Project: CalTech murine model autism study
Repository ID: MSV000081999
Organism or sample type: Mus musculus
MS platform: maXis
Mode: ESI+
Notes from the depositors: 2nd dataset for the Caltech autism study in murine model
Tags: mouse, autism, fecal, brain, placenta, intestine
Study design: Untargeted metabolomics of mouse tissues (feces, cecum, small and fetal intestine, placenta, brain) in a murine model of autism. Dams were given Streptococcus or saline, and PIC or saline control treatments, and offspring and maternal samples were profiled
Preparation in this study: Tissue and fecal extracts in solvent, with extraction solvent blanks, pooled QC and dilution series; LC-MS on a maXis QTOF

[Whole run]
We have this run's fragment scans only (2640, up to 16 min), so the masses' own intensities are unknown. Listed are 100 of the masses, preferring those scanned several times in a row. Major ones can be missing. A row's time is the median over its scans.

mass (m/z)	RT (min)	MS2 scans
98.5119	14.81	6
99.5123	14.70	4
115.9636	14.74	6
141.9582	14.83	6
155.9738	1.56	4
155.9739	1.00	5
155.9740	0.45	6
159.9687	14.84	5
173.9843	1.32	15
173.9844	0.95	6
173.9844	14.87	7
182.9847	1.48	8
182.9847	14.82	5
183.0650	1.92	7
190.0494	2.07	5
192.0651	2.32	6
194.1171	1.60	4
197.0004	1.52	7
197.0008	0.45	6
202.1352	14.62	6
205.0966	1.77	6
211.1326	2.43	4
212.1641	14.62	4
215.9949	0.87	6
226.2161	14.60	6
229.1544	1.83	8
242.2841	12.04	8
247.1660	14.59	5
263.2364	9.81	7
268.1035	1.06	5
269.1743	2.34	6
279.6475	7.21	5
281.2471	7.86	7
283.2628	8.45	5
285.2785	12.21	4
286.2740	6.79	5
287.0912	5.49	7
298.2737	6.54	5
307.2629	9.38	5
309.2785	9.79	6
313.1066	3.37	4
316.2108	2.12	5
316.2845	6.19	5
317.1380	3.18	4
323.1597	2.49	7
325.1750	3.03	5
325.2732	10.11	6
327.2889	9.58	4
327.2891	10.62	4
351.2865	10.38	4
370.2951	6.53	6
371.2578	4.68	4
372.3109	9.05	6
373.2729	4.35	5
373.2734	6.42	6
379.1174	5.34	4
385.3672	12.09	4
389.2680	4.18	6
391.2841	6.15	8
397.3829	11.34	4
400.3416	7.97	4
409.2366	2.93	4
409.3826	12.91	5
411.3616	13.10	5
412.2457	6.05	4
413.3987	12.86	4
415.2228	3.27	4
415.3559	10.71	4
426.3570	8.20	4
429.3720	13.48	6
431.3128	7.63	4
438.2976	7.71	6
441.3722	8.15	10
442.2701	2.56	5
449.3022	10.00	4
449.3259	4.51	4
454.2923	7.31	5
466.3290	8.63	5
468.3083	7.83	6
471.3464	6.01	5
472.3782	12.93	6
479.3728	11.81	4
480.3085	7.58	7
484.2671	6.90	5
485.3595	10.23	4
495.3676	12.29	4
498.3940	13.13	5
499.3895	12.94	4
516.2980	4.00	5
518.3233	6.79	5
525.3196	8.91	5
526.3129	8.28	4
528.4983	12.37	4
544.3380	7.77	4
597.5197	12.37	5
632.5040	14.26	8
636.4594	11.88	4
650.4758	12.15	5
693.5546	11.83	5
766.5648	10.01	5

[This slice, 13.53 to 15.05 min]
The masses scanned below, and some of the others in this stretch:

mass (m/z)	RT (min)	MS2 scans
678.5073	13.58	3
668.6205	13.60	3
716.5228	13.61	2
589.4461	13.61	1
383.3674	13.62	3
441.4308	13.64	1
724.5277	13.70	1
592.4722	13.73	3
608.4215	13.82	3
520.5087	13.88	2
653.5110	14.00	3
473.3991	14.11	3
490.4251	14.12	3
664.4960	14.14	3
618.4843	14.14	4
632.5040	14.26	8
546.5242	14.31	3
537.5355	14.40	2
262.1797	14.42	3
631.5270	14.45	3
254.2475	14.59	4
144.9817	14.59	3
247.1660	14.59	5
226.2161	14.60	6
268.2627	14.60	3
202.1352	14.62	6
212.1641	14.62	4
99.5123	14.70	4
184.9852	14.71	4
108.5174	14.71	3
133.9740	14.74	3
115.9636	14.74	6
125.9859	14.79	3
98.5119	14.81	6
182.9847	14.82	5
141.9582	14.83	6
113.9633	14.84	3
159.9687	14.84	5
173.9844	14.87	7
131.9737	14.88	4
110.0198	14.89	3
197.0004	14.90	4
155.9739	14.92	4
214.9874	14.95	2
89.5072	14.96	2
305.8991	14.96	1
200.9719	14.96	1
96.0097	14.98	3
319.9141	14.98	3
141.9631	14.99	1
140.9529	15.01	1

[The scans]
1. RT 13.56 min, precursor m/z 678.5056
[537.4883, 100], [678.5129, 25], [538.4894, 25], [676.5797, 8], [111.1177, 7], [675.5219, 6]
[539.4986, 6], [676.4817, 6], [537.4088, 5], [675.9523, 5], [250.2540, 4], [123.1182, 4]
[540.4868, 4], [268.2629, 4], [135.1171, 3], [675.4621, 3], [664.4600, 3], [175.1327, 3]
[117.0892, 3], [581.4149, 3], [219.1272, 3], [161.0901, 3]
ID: [M+H]+ of PE 31:0, C36H72NO8P (rule-based lipid annotation).

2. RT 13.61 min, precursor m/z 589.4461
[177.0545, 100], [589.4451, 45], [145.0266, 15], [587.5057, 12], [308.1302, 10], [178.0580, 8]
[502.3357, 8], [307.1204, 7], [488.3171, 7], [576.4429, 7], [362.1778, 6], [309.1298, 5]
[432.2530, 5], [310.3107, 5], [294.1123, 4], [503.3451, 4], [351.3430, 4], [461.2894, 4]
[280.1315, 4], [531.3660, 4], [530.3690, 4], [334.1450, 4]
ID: Ion formula probably C36H61O6+. Class: Cinnamic acids and derivatives.
Peak assignments:
  177.0545 = C10H9O3+
  589.4451 = C36H61O6+ (precursor)

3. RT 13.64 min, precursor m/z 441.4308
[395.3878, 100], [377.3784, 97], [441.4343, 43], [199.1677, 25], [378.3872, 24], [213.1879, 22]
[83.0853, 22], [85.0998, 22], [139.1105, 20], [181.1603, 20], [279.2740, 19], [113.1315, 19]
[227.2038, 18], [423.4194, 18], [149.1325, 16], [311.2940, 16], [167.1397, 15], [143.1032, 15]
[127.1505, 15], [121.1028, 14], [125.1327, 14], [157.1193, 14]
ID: Mass differences fit H2O to 423.4194, C2H6O to 395.3878. Fragments with one fitting formula: 149.1325 C11H17+, 113.1315 C8H17+, 83.0853 C6H11+.

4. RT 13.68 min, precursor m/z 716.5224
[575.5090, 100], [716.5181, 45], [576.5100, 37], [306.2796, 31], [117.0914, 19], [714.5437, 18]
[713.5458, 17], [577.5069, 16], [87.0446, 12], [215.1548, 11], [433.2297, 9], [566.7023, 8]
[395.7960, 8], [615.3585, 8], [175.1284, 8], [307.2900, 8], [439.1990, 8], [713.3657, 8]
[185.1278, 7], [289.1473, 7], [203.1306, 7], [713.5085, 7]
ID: The ion is C39H75NO8P+.

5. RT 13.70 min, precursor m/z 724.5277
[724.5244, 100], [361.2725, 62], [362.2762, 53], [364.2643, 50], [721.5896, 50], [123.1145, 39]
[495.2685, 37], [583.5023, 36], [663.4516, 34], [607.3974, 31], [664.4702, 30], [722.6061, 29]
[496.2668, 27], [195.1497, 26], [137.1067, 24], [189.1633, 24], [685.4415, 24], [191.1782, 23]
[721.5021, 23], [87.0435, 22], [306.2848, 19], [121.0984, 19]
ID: The ion is C41H75NO7P+. A better scan would help confirm this.

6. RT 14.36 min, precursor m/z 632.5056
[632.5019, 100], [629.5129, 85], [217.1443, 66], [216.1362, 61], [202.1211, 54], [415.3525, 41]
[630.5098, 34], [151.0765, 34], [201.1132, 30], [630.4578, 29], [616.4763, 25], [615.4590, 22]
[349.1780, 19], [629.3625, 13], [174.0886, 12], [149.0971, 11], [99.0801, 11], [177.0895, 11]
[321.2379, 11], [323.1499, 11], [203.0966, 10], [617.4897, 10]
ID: Fragments with one fitting formula: 99.0801 C6H11O+.

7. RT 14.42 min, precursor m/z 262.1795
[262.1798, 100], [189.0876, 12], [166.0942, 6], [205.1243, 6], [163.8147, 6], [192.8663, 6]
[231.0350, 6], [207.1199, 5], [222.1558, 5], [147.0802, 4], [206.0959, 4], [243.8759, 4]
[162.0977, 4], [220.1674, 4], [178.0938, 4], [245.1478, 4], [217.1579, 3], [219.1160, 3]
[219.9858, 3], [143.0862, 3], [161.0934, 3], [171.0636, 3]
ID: Ion formula probably C16H24NO2+.

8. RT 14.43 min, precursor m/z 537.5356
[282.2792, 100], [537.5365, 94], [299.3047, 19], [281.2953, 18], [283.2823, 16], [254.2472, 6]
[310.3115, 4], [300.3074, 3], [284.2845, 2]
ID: The ion is C34H69N2O2+.

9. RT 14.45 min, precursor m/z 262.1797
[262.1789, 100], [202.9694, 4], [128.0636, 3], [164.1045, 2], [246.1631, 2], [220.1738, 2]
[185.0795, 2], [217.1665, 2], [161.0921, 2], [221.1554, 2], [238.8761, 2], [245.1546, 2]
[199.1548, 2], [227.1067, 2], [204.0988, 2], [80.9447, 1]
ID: Ion formula probably C16H24NO2+.

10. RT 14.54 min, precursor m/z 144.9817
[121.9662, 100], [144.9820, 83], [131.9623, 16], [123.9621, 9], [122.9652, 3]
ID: Likely inorganic or metal-containing ion.

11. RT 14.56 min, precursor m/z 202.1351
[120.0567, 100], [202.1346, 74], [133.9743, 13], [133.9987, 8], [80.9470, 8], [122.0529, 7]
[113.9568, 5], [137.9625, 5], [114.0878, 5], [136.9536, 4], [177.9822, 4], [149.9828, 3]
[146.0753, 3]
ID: The ion is C11H21ClN+. A better scan would help confirm this.
Peak assignments:
  120.0567 = C5H11ClN+ (C6H10 lost)
  202.1346 = C11H21ClN+ (precursor)

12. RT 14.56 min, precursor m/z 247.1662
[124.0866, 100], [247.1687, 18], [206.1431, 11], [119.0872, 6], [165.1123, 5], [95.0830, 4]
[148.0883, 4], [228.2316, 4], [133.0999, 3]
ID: Ion formula probably C12H19N6+.
Peak assignments:
  124.0866 = C6H10N3+ (C6H9N3 lost)
  165.1123 = C8H13N4+ (C4H6N2 lost)

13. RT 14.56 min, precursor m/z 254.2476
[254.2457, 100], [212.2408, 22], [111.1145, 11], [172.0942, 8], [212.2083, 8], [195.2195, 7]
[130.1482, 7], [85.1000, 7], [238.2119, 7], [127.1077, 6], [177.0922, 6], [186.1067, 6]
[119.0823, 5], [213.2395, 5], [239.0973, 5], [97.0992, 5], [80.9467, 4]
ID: The ion is C16H32NO+. A better scan would help confirm this.

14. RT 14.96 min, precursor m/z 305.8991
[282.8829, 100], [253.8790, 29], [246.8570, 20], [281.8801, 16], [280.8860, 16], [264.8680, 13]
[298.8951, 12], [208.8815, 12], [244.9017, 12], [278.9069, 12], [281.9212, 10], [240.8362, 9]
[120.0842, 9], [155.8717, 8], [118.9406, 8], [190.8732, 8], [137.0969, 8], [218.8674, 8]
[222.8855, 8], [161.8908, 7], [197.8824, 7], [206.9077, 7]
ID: Likely inorganic or metal-containing ion.

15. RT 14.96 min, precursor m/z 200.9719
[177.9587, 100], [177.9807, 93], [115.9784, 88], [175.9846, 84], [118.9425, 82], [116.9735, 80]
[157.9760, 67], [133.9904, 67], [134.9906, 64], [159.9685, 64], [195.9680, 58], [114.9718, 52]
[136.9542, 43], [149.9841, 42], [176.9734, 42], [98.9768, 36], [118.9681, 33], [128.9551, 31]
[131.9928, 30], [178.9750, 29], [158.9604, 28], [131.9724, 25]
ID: Likely inorganic or metal-containing ion. A better scan would help confirm this.

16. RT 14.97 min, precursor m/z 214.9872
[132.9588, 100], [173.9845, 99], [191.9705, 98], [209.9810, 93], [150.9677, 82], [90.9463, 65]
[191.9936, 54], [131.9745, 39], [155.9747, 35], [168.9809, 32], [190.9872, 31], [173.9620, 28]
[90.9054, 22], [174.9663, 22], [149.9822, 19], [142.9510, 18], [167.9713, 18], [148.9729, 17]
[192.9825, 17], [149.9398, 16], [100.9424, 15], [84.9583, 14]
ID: Likely inorganic or metal-containing ion.

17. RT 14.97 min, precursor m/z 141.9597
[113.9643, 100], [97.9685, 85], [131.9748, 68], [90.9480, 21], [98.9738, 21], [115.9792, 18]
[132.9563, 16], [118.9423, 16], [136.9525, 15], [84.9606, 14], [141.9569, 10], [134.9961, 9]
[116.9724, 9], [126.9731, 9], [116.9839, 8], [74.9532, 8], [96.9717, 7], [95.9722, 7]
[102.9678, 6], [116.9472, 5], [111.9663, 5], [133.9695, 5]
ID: Likely inorganic or metal-containing ion.

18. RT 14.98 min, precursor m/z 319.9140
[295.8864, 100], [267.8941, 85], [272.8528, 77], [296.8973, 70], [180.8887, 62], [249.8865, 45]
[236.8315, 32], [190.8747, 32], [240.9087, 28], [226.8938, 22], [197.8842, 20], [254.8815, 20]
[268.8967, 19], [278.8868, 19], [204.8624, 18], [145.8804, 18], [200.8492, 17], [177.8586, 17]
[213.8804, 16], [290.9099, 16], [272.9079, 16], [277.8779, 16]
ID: Likely inorganic or metal-containing ion.

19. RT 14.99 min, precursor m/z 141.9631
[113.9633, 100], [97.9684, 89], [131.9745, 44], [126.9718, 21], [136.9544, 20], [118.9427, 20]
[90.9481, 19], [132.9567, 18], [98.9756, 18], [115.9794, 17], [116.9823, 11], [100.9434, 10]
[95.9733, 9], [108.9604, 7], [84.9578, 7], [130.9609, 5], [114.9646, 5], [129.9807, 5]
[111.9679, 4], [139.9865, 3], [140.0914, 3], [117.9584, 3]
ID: Likely inorganic or metal-containing ion.

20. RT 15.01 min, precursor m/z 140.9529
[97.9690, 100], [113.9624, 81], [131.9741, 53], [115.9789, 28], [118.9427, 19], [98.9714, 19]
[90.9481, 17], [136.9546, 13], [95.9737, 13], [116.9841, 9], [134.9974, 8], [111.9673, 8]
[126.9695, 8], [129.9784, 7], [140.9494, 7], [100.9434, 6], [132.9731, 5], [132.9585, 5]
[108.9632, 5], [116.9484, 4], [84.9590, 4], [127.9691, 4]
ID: Likely inorganic or metal-containing ion.

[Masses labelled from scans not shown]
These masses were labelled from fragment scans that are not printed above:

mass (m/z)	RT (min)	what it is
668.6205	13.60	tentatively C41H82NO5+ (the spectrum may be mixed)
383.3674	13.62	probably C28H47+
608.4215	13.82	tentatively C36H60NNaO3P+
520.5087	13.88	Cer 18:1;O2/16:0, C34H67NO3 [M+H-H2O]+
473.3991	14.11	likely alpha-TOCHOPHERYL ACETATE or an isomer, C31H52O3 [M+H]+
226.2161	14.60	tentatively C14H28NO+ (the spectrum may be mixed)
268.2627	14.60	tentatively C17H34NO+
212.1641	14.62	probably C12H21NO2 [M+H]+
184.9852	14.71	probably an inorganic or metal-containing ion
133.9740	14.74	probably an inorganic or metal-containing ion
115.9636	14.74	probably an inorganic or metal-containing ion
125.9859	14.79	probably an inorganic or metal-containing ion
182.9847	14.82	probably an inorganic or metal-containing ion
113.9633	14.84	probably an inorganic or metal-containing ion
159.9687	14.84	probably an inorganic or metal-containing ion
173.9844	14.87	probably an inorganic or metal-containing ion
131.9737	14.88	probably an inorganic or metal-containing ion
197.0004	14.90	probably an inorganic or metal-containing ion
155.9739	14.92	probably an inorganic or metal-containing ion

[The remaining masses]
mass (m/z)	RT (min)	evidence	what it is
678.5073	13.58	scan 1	PE 31:0, C36H72NO8P [M+H]+
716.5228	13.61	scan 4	probably C39H75NO8P+
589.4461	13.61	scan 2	tentatively C36H61O6+
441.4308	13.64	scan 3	not assigned
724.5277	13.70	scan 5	probably C41H75NO7P+
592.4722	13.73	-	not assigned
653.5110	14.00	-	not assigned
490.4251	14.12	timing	probably [M+NH4]+ of the molecule that gives 473.3991 (likely alpha-TOCHOPHERYL ACETATE or an isomer)
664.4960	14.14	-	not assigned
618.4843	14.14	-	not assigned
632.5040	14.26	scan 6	not assigned
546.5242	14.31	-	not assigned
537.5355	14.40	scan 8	probably C34H69N2O2+
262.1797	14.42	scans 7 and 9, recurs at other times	tentatively C16H24NO2+ (perhaps background, or a peak's tail)
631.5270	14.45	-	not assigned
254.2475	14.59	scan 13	probably C16H32NO+
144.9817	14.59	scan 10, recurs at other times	probably an inorganic or metal-containing ion (perhaps background, or a peak's tail)
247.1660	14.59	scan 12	tentatively C12H19N6+
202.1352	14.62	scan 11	probably C11H21ClN+
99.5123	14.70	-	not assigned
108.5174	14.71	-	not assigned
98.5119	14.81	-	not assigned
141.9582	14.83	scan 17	probably an inorganic or metal-containing ion
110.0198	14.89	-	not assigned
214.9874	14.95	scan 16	probably an inorganic or metal-containing ion
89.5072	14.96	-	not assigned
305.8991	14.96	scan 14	probably an inorganic or metal-containing ion
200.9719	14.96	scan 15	probably an inorganic or metal-containing ion
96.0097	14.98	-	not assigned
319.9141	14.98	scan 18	probably an inorganic or metal-containing ion
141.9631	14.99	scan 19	probably an inorganic or metal-containing ion
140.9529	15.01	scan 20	probably an inorganic or metal-containing ion

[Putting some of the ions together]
- At 14.11 min, 2 masses probably come from one molecule, likely alpha-TOCHOPHERYL ACETATE or an isomer (C31H52O3): 473.3991 [M+H]+ and 490.4251 [M+NH4]+.